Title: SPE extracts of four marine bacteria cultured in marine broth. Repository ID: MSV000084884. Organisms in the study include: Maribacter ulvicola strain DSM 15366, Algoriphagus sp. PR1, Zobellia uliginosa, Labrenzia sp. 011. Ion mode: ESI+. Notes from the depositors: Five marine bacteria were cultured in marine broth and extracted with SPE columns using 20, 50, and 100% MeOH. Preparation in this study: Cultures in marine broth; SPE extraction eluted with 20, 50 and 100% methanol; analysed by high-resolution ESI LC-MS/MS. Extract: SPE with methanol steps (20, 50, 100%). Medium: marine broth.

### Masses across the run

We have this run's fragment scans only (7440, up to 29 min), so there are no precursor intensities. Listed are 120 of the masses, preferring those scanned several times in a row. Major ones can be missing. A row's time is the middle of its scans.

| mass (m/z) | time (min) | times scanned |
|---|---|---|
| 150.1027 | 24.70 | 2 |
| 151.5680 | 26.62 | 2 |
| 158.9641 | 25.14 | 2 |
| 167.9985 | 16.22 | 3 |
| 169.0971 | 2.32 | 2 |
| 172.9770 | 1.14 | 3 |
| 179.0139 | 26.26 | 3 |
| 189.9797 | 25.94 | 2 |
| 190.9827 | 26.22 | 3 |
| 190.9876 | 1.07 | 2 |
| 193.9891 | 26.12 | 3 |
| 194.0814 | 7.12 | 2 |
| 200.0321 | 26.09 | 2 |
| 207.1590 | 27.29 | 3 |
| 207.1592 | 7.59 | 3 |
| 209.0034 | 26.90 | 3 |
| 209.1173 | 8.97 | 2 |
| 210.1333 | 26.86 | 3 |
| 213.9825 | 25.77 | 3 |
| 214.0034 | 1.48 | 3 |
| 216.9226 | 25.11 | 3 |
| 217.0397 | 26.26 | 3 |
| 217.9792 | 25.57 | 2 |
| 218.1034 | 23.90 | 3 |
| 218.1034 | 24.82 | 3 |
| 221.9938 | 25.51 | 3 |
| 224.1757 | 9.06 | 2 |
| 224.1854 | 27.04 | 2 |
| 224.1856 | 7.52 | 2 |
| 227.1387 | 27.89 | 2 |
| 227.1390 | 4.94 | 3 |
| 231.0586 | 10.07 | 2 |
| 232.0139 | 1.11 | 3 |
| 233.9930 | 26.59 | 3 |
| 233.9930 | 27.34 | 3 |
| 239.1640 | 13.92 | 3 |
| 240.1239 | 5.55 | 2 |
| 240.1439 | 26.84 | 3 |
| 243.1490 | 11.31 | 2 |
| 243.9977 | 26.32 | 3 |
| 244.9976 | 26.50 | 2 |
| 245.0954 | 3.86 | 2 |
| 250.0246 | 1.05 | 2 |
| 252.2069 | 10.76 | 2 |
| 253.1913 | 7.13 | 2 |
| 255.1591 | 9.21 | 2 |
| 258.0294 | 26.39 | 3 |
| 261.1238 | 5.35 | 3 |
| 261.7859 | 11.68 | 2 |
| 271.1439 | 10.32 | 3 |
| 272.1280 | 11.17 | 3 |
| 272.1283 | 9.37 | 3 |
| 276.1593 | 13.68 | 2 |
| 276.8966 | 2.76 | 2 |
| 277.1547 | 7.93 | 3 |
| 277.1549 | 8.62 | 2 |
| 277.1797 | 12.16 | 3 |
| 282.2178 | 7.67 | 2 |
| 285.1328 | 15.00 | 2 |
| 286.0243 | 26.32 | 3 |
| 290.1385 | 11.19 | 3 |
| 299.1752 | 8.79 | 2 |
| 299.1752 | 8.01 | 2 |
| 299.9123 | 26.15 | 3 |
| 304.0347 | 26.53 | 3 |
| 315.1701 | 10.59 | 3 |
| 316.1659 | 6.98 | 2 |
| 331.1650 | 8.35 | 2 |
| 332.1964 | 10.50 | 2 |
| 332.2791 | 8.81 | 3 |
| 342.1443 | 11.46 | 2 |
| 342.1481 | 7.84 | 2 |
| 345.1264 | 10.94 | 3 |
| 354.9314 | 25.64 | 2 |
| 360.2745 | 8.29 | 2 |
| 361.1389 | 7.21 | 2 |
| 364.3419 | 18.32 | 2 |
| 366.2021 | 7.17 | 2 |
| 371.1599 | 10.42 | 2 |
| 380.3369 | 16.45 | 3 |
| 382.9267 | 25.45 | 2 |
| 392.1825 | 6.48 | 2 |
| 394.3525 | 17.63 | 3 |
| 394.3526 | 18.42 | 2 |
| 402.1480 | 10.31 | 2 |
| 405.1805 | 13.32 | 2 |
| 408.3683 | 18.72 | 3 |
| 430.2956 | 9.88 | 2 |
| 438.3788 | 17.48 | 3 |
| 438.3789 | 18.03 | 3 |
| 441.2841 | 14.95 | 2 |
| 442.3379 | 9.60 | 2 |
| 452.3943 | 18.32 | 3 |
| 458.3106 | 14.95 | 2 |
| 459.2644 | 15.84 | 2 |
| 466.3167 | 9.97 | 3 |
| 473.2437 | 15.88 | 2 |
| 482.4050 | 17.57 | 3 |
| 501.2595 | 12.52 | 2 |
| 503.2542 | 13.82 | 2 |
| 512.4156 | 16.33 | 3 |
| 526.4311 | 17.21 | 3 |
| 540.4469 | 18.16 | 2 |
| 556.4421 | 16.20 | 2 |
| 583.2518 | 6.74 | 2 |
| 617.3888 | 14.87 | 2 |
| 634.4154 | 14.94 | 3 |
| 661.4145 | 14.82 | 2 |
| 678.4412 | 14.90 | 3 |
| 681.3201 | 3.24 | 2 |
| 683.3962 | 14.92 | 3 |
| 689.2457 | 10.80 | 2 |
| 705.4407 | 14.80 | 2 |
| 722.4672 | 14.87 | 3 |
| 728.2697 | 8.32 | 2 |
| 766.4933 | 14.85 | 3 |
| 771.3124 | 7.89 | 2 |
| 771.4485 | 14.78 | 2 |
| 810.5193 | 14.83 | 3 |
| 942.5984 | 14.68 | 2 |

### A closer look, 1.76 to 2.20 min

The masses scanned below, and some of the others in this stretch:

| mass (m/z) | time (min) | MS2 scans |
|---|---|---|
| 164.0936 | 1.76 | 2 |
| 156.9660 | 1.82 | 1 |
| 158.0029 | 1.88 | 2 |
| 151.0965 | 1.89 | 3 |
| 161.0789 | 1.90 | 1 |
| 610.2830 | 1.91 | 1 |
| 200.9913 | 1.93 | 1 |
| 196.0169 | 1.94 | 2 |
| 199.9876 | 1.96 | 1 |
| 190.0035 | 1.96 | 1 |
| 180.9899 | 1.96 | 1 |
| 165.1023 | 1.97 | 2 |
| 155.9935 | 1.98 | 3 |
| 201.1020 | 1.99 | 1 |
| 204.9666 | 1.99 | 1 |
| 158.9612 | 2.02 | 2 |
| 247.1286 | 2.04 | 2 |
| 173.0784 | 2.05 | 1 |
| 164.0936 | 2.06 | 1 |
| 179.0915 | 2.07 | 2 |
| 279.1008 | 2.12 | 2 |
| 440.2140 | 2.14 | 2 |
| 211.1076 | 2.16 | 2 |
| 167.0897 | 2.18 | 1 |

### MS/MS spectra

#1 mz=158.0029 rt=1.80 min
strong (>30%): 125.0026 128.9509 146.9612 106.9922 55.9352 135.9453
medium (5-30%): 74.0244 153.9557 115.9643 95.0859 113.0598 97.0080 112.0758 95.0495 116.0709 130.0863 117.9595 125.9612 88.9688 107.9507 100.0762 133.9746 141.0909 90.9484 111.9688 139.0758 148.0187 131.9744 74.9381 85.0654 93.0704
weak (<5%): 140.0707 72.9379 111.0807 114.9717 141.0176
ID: Probably not a sample metabolite as such: iron adduct ion, FeC5H10O2+. This scan alone may not settle the call.

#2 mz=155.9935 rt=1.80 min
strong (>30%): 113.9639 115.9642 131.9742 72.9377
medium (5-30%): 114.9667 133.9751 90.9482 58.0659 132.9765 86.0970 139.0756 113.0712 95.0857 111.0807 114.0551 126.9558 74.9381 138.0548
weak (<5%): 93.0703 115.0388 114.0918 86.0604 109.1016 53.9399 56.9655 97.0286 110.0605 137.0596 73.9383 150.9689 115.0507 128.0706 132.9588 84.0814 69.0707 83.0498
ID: No annotation.

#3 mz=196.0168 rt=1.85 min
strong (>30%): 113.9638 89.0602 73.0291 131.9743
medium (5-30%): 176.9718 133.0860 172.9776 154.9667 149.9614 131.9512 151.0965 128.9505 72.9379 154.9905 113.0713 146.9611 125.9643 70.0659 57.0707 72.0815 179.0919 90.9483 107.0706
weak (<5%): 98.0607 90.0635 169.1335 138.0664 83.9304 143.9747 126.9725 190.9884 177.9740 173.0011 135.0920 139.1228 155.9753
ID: Probably not a sample metabolite as such: iron adduct ion, FeC6H10N3O+.

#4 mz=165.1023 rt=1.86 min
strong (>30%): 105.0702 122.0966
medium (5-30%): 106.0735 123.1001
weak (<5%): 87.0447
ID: Ion formula C9H13N2O+; adduct and structure open.
Assigned peaks:
105.0702 = C8H9+ (loss of CH4N2O)
122.0966 = C8H12N+ (loss of HNCO)
Structure candidates for C9H12N2O [M+H]+, most likely first:
Phenethylurea, NC(=O)NCCc1ccccc1 (15%)
none of these (85%)

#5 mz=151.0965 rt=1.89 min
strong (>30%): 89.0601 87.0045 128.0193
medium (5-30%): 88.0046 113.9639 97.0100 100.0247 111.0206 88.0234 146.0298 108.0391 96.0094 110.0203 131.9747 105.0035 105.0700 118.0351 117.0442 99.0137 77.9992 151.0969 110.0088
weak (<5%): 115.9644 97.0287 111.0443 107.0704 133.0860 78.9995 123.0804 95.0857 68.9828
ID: Ion formula C6H15O4+; adduct and structure open. Another ion of the same compound would help confirm this. Much of the strong signal is not assigned to this ion.

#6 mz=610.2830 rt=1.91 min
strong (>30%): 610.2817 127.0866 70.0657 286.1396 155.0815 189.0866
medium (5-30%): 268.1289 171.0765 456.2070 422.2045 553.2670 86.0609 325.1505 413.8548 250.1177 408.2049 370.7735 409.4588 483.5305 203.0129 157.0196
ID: [M+H]+ of C26H39N7O10; a weak lead is NCC(=O)N1CCCC1C(=O)N1CC(O)CC1C(=O)NCC(=O)N1CCCC1C(=O)N1CC(O)CC1C(=O)NCC(=O)O or something close to it. Class: Carboxylic acids and derivatives.
Assigned peaks:
70.0657 = C4H8N+
86.0609 = C4H8NO+
127.0866 = C6H11N2O+
155.0815 = C7H11N2O2+
171.0765 = C7H11N2O3+
189.0866 = C7H13N2O4+
250.1177 = C12H16N3O3+
408.2049 = C10H30N7O10+
610.2817 = C26H40N7O10+ precursor

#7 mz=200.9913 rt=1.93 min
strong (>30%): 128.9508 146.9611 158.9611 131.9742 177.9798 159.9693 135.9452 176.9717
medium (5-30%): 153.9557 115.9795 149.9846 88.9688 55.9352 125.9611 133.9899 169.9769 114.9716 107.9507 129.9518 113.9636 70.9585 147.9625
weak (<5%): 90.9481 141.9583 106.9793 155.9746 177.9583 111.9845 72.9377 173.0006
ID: Reads as inorganic or metal-containing ion.

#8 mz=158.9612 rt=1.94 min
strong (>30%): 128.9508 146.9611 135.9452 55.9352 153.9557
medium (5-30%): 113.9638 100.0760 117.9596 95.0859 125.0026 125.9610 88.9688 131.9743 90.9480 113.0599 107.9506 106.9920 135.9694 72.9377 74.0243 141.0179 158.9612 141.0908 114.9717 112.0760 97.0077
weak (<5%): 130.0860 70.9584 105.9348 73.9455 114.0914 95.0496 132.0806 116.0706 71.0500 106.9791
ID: Reads as inorganic or metal-containing ion.

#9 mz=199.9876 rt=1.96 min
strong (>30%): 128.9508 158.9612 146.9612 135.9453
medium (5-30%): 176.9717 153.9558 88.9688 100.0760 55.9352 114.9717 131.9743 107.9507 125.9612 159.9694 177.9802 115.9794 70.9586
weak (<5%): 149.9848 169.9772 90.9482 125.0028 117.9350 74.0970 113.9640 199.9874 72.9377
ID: Reads as inorganic or metal-containing ion.

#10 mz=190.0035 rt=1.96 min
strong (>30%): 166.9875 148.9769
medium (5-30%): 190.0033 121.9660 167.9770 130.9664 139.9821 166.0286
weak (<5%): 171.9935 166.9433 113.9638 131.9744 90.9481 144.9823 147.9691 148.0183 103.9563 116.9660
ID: Reads as inorganic or metal-containing ion.

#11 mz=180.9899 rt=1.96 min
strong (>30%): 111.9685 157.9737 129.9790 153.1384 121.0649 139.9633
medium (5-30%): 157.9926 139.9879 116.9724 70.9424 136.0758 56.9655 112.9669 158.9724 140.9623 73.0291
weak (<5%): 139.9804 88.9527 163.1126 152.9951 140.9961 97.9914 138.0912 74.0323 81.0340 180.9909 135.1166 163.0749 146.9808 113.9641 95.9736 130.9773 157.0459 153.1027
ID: Reads as inorganic or metal-containing ion.

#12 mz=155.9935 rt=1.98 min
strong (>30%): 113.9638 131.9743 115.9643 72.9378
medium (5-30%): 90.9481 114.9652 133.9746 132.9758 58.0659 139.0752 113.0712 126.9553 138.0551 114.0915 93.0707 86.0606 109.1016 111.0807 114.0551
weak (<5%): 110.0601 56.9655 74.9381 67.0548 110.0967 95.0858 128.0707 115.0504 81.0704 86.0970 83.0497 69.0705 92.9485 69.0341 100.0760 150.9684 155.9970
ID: No confident match or formula.

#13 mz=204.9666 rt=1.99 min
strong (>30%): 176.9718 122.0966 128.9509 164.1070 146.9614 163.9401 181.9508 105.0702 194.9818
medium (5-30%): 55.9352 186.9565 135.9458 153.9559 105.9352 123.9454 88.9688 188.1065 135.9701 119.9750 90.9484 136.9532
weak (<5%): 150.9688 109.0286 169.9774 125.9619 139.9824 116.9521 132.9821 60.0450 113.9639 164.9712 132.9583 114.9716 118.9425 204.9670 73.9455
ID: Probably not a sample metabolite as such: iron adduct ion, FeC4H7NO5+.

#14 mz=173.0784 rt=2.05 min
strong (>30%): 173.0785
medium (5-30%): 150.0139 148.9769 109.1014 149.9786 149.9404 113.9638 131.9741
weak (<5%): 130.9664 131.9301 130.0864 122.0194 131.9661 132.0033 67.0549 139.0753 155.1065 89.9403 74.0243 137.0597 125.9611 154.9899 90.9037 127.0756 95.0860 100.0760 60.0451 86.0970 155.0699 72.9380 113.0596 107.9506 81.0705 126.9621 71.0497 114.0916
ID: Ion formula C6H14NaO4+; adduct and structure open. Another ion of the same compound would help confirm this.

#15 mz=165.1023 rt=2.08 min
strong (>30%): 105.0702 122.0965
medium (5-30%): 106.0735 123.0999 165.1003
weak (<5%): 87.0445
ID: Ion formula C9H13N2O+; adduct and structure open.
Assigned peaks:
105.0702 = C8H9+ (loss of CH4N2O)
122.0965 = C8H12N+ (loss of HNCO)
165.1003 = C9H13N2O+ precursor
Structure candidates for C9H12N2O [M+H]+, most likely first:
Phenethylurea, NC(=O)NCCc1ccccc1 (15%)
none of these (85%)

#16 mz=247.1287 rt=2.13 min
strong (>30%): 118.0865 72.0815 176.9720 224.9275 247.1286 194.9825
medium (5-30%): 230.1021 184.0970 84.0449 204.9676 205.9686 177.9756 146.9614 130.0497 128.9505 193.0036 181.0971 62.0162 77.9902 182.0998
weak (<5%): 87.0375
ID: Tentative composition C10H19N2O5+. This spectrum alone may not be enough to confirm it.
Assigned peaks:
72.0815 = C4H10N+
84.0449 = C4H6NO+
118.0865 = C5H12NO2+
130.0497 = C5H8NO3+
181.0971 = C9H13N2O2+
184.0970 = C9H14NO3+ (loss of CH5NO2)
230.1021 = C10H16NO5+ (loss of NH3)
247.1286 = C10H19N2O5+ precursor

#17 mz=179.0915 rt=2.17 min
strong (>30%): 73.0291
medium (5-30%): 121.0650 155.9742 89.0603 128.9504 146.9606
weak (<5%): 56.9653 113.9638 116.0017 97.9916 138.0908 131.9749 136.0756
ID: Ion formula C7H15O5+; adduct and structure open. Another ion of the same compound would help confirm this.
Assigned peaks:
73.0291 = C3H5O2+
89.0603 = C4H9O2+ (loss of C3H6O3)

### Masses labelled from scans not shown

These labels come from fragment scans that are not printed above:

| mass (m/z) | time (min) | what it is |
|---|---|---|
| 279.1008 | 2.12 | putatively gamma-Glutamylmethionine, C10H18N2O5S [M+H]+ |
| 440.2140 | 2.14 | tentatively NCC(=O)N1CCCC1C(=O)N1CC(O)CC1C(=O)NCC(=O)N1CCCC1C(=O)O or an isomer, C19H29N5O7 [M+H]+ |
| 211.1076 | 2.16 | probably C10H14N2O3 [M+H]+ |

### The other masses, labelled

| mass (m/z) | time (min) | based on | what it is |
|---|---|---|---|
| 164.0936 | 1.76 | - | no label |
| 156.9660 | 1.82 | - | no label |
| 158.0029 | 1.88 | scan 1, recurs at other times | probably an iron adduct ion (perhaps background, or a peak's tail) |
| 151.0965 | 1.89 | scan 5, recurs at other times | probably C6H15O4+ (the spectrum may be mixed) (perhaps background, or a peak's tail) |
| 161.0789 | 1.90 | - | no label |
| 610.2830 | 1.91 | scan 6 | tentatively NCC(=O)N1CCCC1C(=O)N1CC(O)CC1C(=O)NCC(=O)N1CCCC1C(=O)N1CC(O)CC1C(=O)NCC(=O)O or an isomer, C26H39N7O10 [M+H]+ |
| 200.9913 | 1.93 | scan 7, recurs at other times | probably an inorganic or metal-containing ion (perhaps background, or a peak's tail) |
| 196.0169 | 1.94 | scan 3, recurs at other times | probably an iron adduct ion (perhaps background, or a peak's tail) |
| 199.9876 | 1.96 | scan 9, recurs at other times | probably an inorganic or metal-containing ion (perhaps background, or a peak's tail) |
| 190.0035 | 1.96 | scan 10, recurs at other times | probably an inorganic or metal-containing ion (perhaps background, or a peak's tail) |
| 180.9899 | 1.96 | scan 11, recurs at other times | probably an inorganic or metal-containing ion (perhaps background, or a peak's tail) |
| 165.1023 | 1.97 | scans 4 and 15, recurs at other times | C9H13N2O+ (perhaps background, or a peak's tail) |
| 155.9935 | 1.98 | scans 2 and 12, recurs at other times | no label (perhaps background, or a peak's tail) |
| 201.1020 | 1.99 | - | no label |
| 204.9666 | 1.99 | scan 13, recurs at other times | probably an iron adduct ion (perhaps background, or a peak's tail) |
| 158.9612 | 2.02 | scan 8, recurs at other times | probably an inorganic or metal-containing ion (perhaps background, or a peak's tail) |
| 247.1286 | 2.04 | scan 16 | tentatively C10H19N2O5+ |
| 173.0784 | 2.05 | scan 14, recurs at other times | probably C6H14NaO4+ (perhaps background, or a peak's tail) |
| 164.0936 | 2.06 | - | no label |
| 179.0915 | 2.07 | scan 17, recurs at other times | probably C7H15O5+ (perhaps background, or a peak's tail) |
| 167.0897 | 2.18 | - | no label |